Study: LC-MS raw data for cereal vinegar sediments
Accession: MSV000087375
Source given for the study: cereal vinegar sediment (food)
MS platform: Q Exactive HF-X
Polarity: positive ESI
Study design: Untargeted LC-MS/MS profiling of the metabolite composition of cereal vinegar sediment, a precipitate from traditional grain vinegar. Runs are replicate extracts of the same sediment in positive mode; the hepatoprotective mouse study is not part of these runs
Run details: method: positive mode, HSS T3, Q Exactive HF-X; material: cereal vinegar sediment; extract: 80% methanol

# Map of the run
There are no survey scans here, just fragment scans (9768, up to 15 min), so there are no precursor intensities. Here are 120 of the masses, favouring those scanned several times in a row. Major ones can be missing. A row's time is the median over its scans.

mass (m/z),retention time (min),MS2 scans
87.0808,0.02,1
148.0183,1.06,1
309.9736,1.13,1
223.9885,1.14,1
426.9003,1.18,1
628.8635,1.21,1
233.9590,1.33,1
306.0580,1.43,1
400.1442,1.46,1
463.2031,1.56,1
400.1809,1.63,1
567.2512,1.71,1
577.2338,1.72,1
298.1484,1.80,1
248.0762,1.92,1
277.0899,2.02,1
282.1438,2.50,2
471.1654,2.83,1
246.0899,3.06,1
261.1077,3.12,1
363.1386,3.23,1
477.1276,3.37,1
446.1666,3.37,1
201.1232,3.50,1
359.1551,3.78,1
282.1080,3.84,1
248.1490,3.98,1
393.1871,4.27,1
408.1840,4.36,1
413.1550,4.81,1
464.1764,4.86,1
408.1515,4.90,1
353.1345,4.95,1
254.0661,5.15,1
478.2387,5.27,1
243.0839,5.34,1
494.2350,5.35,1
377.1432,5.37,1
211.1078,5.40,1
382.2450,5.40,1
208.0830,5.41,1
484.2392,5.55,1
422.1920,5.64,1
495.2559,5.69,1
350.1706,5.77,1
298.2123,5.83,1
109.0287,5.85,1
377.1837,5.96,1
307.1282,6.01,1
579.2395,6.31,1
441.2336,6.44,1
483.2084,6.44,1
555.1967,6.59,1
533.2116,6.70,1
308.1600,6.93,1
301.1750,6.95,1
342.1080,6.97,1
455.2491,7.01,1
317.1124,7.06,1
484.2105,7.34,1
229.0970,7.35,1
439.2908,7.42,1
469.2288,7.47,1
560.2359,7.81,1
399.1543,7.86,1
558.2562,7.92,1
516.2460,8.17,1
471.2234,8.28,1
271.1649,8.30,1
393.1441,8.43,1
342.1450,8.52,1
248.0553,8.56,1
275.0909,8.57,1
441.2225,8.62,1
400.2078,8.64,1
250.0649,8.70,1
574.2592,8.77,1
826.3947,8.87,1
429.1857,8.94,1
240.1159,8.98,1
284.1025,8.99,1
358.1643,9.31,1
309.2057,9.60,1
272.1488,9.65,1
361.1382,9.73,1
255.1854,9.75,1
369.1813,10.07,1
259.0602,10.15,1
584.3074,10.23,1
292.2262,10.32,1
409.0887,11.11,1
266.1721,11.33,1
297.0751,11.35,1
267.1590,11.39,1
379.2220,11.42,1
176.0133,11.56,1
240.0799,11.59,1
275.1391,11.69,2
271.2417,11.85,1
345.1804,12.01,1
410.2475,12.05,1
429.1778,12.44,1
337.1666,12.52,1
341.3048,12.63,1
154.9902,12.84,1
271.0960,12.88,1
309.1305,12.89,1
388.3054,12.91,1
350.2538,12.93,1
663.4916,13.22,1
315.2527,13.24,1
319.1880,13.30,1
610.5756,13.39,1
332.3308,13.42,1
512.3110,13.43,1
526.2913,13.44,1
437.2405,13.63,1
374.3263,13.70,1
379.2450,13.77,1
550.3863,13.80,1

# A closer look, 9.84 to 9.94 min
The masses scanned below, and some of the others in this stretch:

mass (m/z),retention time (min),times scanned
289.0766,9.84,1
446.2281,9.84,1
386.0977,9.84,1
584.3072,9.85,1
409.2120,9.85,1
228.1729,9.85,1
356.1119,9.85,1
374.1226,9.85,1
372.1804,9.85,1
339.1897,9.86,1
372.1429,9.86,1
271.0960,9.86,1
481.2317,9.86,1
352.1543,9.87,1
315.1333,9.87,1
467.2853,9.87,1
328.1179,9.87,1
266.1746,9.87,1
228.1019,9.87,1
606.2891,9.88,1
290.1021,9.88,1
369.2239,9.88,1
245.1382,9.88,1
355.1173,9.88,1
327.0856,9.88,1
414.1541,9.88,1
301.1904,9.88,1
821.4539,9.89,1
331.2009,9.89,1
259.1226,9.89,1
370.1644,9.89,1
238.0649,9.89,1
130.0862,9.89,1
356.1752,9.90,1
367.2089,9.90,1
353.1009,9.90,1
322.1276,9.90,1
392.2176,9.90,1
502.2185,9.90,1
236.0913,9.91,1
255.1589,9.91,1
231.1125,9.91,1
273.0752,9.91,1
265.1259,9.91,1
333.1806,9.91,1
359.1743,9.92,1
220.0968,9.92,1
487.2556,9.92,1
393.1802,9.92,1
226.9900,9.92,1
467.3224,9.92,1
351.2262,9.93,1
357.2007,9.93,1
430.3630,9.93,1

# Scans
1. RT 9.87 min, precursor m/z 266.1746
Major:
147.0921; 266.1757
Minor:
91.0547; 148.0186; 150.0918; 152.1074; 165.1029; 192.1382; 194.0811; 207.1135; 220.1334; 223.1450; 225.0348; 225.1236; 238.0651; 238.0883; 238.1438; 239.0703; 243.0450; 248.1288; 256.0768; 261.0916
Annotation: Neutral losses: C2H6O to 220.1334. By mass alone: 150.0918 C9H12NO+, 91.0547 C7H7+.

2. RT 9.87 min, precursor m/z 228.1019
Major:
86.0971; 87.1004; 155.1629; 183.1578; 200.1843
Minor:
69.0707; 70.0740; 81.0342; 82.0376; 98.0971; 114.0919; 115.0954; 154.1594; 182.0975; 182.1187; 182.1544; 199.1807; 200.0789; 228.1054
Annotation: Ion formula probably C14H14NO2+. A better scan would help confirm this.

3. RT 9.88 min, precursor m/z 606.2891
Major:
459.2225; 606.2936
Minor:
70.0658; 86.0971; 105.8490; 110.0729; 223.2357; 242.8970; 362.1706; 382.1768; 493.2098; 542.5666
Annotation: Likely formula C30H41N5O7 ([M+Na]+, ion C30H41N5NaO7+). Class: Polypeptides.
Assigned peaks: 70.0658: C4H8N+ | 86.0971: C5H12N+ | 362.1706: C16H25N3NaO5+ | 459.2225: C21H32N4NaO6+ | 493.2098: C26H29N4O6+ | 606.2936: precursor

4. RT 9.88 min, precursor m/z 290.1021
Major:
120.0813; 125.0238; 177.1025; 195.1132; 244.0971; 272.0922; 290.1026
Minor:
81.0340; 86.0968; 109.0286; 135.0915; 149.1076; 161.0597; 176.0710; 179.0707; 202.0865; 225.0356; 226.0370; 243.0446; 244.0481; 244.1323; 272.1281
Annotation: Likely metal adduct ion.

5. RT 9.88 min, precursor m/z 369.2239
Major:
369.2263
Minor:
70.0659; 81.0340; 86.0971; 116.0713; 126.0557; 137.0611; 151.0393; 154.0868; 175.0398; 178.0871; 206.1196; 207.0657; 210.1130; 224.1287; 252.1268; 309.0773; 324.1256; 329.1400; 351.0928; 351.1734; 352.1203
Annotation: By mass alone: 154.0868 C8H12NO2+, 126.0557 C6H8NO2+, 116.0713 C5H10NO2+, 86.0971 C5H12N+, 81.0340 C5H5O+, 70.0659 C4H8N+.

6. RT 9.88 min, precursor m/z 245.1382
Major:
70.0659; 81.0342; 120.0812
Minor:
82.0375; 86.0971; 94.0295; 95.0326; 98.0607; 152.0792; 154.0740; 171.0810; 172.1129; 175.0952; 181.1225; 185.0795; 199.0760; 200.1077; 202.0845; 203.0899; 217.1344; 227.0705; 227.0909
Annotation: By mass alone: 120.0812 C8H10N+, 98.0607 C5H8NO+, 94.0295 C5H4NO+, 86.0971 C5H12N+, 81.0342 C5H5O+, 70.0659 C4H8N+.

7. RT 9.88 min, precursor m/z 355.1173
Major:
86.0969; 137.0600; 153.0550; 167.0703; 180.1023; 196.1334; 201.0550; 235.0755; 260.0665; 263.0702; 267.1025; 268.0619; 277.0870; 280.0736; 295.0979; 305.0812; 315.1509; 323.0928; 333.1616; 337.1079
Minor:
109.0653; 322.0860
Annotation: Neutral losses: H2O to 337.1079, CH4O to 323.0928, C2H4O2 to 295.0979. By mass alone: 153.0550 C8H9O3+, 109.0653 C7H9O+, 86.0969 C5H12N+.

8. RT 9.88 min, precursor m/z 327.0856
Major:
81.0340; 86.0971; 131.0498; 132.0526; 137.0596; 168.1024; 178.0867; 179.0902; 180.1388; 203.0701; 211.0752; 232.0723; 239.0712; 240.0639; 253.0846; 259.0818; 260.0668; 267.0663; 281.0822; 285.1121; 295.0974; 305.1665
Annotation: Neutral losses: CH2O2 to 281.0822, C2H4O2 to 267.0663. By mass alone: 86.0971 C5H12N+, 81.0340 C5H5O+.

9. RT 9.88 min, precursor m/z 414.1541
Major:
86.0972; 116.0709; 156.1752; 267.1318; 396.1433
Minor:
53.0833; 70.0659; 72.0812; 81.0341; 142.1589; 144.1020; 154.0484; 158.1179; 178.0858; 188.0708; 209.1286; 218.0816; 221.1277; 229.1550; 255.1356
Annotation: By mass alone: 158.1179 C8H16NO2+, 156.1752 C10H22N+, 116.0709 C5H10NO2+, 86.0972 C5H12N+, 81.0341 C5H5O+, 72.0812 C4H10N+, 70.0659 C4H8N+.

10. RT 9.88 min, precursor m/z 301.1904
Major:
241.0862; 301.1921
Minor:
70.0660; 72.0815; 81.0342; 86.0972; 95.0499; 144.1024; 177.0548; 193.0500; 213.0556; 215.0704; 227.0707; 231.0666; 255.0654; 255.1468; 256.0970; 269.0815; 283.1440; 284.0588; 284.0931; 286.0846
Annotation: Likely metal adduct ion.

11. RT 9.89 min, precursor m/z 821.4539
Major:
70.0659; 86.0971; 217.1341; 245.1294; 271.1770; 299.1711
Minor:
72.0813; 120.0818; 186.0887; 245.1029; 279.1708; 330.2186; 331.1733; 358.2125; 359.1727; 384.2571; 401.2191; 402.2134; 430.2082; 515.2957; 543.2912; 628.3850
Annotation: By mass alone: 120.0818 C8H10N+, 86.0971 C5H12N+, 72.0813 C4H10N+, 70.0659 C4H8N+.

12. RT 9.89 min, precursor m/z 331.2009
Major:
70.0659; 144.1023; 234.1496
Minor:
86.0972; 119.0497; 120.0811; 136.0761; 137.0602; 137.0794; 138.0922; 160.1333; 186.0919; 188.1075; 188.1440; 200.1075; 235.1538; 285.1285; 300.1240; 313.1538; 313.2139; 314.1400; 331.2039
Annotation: By mass alone: 144.1023 C7H14NO2+, 138.0922 C8H12NO+, 136.0761 C8H10NO+, 120.0811 C8H10N+, 86.0972 C5H12N+, 70.0659 C4H8N+. Candidate ion formulas, none certain: C19H27N2O3+, score 0.35.

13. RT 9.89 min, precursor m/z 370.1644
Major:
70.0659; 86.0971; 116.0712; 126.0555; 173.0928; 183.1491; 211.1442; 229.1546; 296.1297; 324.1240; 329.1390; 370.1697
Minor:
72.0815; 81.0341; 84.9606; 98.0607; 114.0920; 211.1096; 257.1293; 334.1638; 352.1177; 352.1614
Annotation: Neutral losses: C2H6O to 324.1240. By mass alone: 173.0928 C7H13N2O3+, 126.0555 C6H8NO2+, 116.0712 C5H10NO2+, 114.0920 C6H12NO+, 98.0607 C5H8NO+, 86.0971 C5H12N+, 81.0341 C5H5O+, 72.0815 C4H10N+, 70.0659 C4H8N+.

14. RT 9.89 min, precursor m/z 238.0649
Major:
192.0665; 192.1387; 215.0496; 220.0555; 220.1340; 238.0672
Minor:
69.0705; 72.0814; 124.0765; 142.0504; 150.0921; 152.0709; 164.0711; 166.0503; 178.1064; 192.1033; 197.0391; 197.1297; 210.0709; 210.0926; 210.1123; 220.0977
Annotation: Neutral losses: H2O to 220.0555, CO to 210.0709. By mass alone: 152.0709 C8H10NO2+, 150.0921 C9H12NO+, 124.0765 C7H10NO+, 72.0814 C4H10N+, 69.0705 C5H9+.

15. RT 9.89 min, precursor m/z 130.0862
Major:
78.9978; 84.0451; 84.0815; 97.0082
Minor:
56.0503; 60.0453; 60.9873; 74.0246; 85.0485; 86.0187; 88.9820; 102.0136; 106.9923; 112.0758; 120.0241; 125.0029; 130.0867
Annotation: Composition C6H12NO2+; not identified further. Possibly formed in the source.
Assigned peaks: 84.0451: C4H6NO+ (loss of C2H6O) | 84.0815: C5H10N+ (loss of CH2O2) | 130.0867: precursor

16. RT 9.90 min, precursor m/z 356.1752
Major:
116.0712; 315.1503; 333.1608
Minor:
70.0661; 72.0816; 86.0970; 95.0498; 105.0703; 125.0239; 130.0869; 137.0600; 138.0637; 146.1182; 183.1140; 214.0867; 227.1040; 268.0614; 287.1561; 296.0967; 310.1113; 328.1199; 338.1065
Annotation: By mass alone: 146.1182 C7H16NO2+, 130.0869 C6H12NO2+, 125.0239 C6H5O3+, 116.0712 C5H10NO2+, 105.0703 C8H9+, 95.0498 C6H7O+, 86.0970 C5H12N+.

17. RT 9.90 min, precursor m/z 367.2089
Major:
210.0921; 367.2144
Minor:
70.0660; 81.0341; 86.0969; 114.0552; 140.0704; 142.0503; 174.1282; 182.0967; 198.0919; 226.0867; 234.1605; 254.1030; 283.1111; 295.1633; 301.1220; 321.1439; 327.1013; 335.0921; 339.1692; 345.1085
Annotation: By mass alone: 142.0503 C6H8NO3+, 114.0552 C5H8NO2+, 86.0969 C5H12N+, 81.0341 C5H5O+.

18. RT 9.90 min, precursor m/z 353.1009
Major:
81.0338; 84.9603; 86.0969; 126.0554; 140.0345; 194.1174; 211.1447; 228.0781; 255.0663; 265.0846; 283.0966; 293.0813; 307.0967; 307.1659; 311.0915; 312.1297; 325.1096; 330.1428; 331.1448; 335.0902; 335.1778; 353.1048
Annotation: Neutral losses: C2H2O to 311.0915, CH2O2 to 307.0967, C2H4O2 to 293.0813. By mass alone: 140.0345 C6H6NO3+, 126.0554 C6H8NO2+, 86.0969 C5H12N+, 81.0338 C5H5O+.

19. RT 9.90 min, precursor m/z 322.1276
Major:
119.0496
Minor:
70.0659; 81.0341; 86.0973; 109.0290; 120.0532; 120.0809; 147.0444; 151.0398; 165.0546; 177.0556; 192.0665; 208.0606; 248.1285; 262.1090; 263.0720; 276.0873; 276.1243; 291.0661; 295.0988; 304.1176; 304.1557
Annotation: Likely formula C16H19NO6 ([M+H]+, ion C16H20NO6+).
Assigned peaks: 70.0659: C4H8N+ | 81.0341: C5H5O+ | 86.0973: C5H12N+ | 109.0290: C6H5O2+ | 119.0496: C8H7O+ | 120.0809: C8H10N+ | 147.0444: C9H7O2+ | 151.0398: C8H7O3+ | 165.0546: C9H9O3+ | 177.0556: C10H9O3+ | 192.0665: C10H10NO3+ | 208.0606: C10H10NO4+ | 248.1285: C14H18NO3+ (loss of C2H2O3) | 262.1090: C14H16NO4+ (loss of C2H4O2) | 276.0873: C14H14NO5+ (loss of C2H6O) | 276.1243: C15H18NO4+ (loss of CH2O2)

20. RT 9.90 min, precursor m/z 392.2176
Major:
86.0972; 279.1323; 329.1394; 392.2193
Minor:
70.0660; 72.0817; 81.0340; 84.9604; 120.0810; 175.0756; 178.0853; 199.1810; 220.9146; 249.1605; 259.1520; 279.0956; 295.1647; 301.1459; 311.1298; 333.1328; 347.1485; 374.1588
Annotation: Ion formula probably C20H30N3O5+. This ion alone may not settle the call.
Assigned peaks: 70.0660: C4H8N+ | 72.0817: C4H10N+ | 81.0340: C5H5O+ | 86.0972: C5H12N+ | 120.0810: C8H10N+ | 175.0756: C11H11O2+ | 199.1810: C11H23N2O+ | 249.1605: C14H21N2O2+ | 392.2193: precursor

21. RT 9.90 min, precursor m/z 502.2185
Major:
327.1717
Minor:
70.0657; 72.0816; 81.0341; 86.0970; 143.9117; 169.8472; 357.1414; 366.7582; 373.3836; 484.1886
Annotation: By mass alone: 86.0970 C5H12N+, 81.0341 C5H5O+, 70.0657 C4H8N+. Candidate ion formulas, none certain: C26H36N3O3S2+, score 0.26; C25H32N3O8+, score 0.22.

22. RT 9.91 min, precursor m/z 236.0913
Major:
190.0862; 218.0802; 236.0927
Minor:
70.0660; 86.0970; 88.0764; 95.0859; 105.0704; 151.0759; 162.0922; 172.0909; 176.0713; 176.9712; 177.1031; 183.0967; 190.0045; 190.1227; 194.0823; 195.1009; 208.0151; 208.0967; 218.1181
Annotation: Ion formula probably C12H14NO4+.
Assigned peaks: 70.0660: C4H8N+ | 88.0764: C4H10NO+ | 95.0859: C7H11+ | 105.0704: C8H9+ | 151.0759: C9H11O2+ (loss of C3H3NO2) | 162.0922: C10H12NO+ (loss of C2H2O3) | 176.0713: C10H10NO2+ (loss of C2H4O2) | 190.0862: C11H12NO2+ (loss of CH2O2) | 194.0823: C10H12NO3+ (loss of C2H2O) | 208.0967: C11H14NO3+ (loss of CO) | 236.0927: precursor

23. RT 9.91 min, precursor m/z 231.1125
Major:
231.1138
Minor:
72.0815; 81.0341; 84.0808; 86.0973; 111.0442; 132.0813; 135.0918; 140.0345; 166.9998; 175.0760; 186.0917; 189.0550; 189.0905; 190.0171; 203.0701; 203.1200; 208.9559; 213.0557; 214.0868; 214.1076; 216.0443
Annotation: Ion formula probably C13H15N2O2+.

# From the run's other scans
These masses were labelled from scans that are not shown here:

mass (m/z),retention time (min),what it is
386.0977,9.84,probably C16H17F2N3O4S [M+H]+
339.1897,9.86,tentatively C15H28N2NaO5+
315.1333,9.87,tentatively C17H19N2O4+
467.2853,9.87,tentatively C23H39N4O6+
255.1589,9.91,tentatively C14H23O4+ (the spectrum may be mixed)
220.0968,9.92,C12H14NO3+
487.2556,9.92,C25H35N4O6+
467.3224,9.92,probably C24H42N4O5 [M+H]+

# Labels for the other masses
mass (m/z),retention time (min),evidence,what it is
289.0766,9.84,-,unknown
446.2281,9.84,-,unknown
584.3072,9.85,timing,probably [M+H]+ of the molecule that gives 606.2891 (C30H41N5O7)
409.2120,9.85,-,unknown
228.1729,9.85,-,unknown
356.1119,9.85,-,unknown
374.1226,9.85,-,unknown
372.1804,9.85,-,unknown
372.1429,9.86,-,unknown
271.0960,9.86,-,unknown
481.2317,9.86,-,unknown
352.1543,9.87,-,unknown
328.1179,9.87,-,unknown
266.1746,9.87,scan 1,unknown
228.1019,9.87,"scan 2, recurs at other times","tentatively C14H14NO2+ (perhaps background, or a peak's tail)"
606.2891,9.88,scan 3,probably C30H41N5O7 [M+Na]+
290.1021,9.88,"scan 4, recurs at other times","probably a metal adduct ion (perhaps background, or a peak's tail)"
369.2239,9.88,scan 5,unknown
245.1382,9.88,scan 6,unknown
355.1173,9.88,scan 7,unknown
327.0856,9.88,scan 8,unknown
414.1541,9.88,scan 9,unknown
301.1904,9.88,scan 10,probably a metal adduct ion
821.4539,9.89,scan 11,unknown
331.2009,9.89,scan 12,unknown
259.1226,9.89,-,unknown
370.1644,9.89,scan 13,unknown
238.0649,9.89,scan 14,unknown
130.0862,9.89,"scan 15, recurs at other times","probably C6H12NO2+ (perhaps background, or a peak's tail)"
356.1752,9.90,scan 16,unknown
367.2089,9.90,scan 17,unknown
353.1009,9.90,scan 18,unknown
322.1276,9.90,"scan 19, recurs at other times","probably C16H19NO6 [M+H]+ (perhaps background, or a peak's tail)"
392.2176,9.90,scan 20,tentatively C20H30N3O5+
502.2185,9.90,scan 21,unknown
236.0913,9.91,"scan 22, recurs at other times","tentatively C12H14NO4+ (perhaps background, or a peak's tail)"
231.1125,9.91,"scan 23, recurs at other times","tentatively C13H15N2O2+ (perhaps background, or a peak's tail)"
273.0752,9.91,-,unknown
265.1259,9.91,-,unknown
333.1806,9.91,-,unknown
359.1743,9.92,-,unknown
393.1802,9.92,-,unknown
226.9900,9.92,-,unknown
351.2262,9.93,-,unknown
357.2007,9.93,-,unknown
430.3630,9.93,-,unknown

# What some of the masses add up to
- At 9.88 min, 2 masses probably come from one molecule, C30H41N5O7: 606.2891 [M+Na]+ and 584.3072 [M+H]+.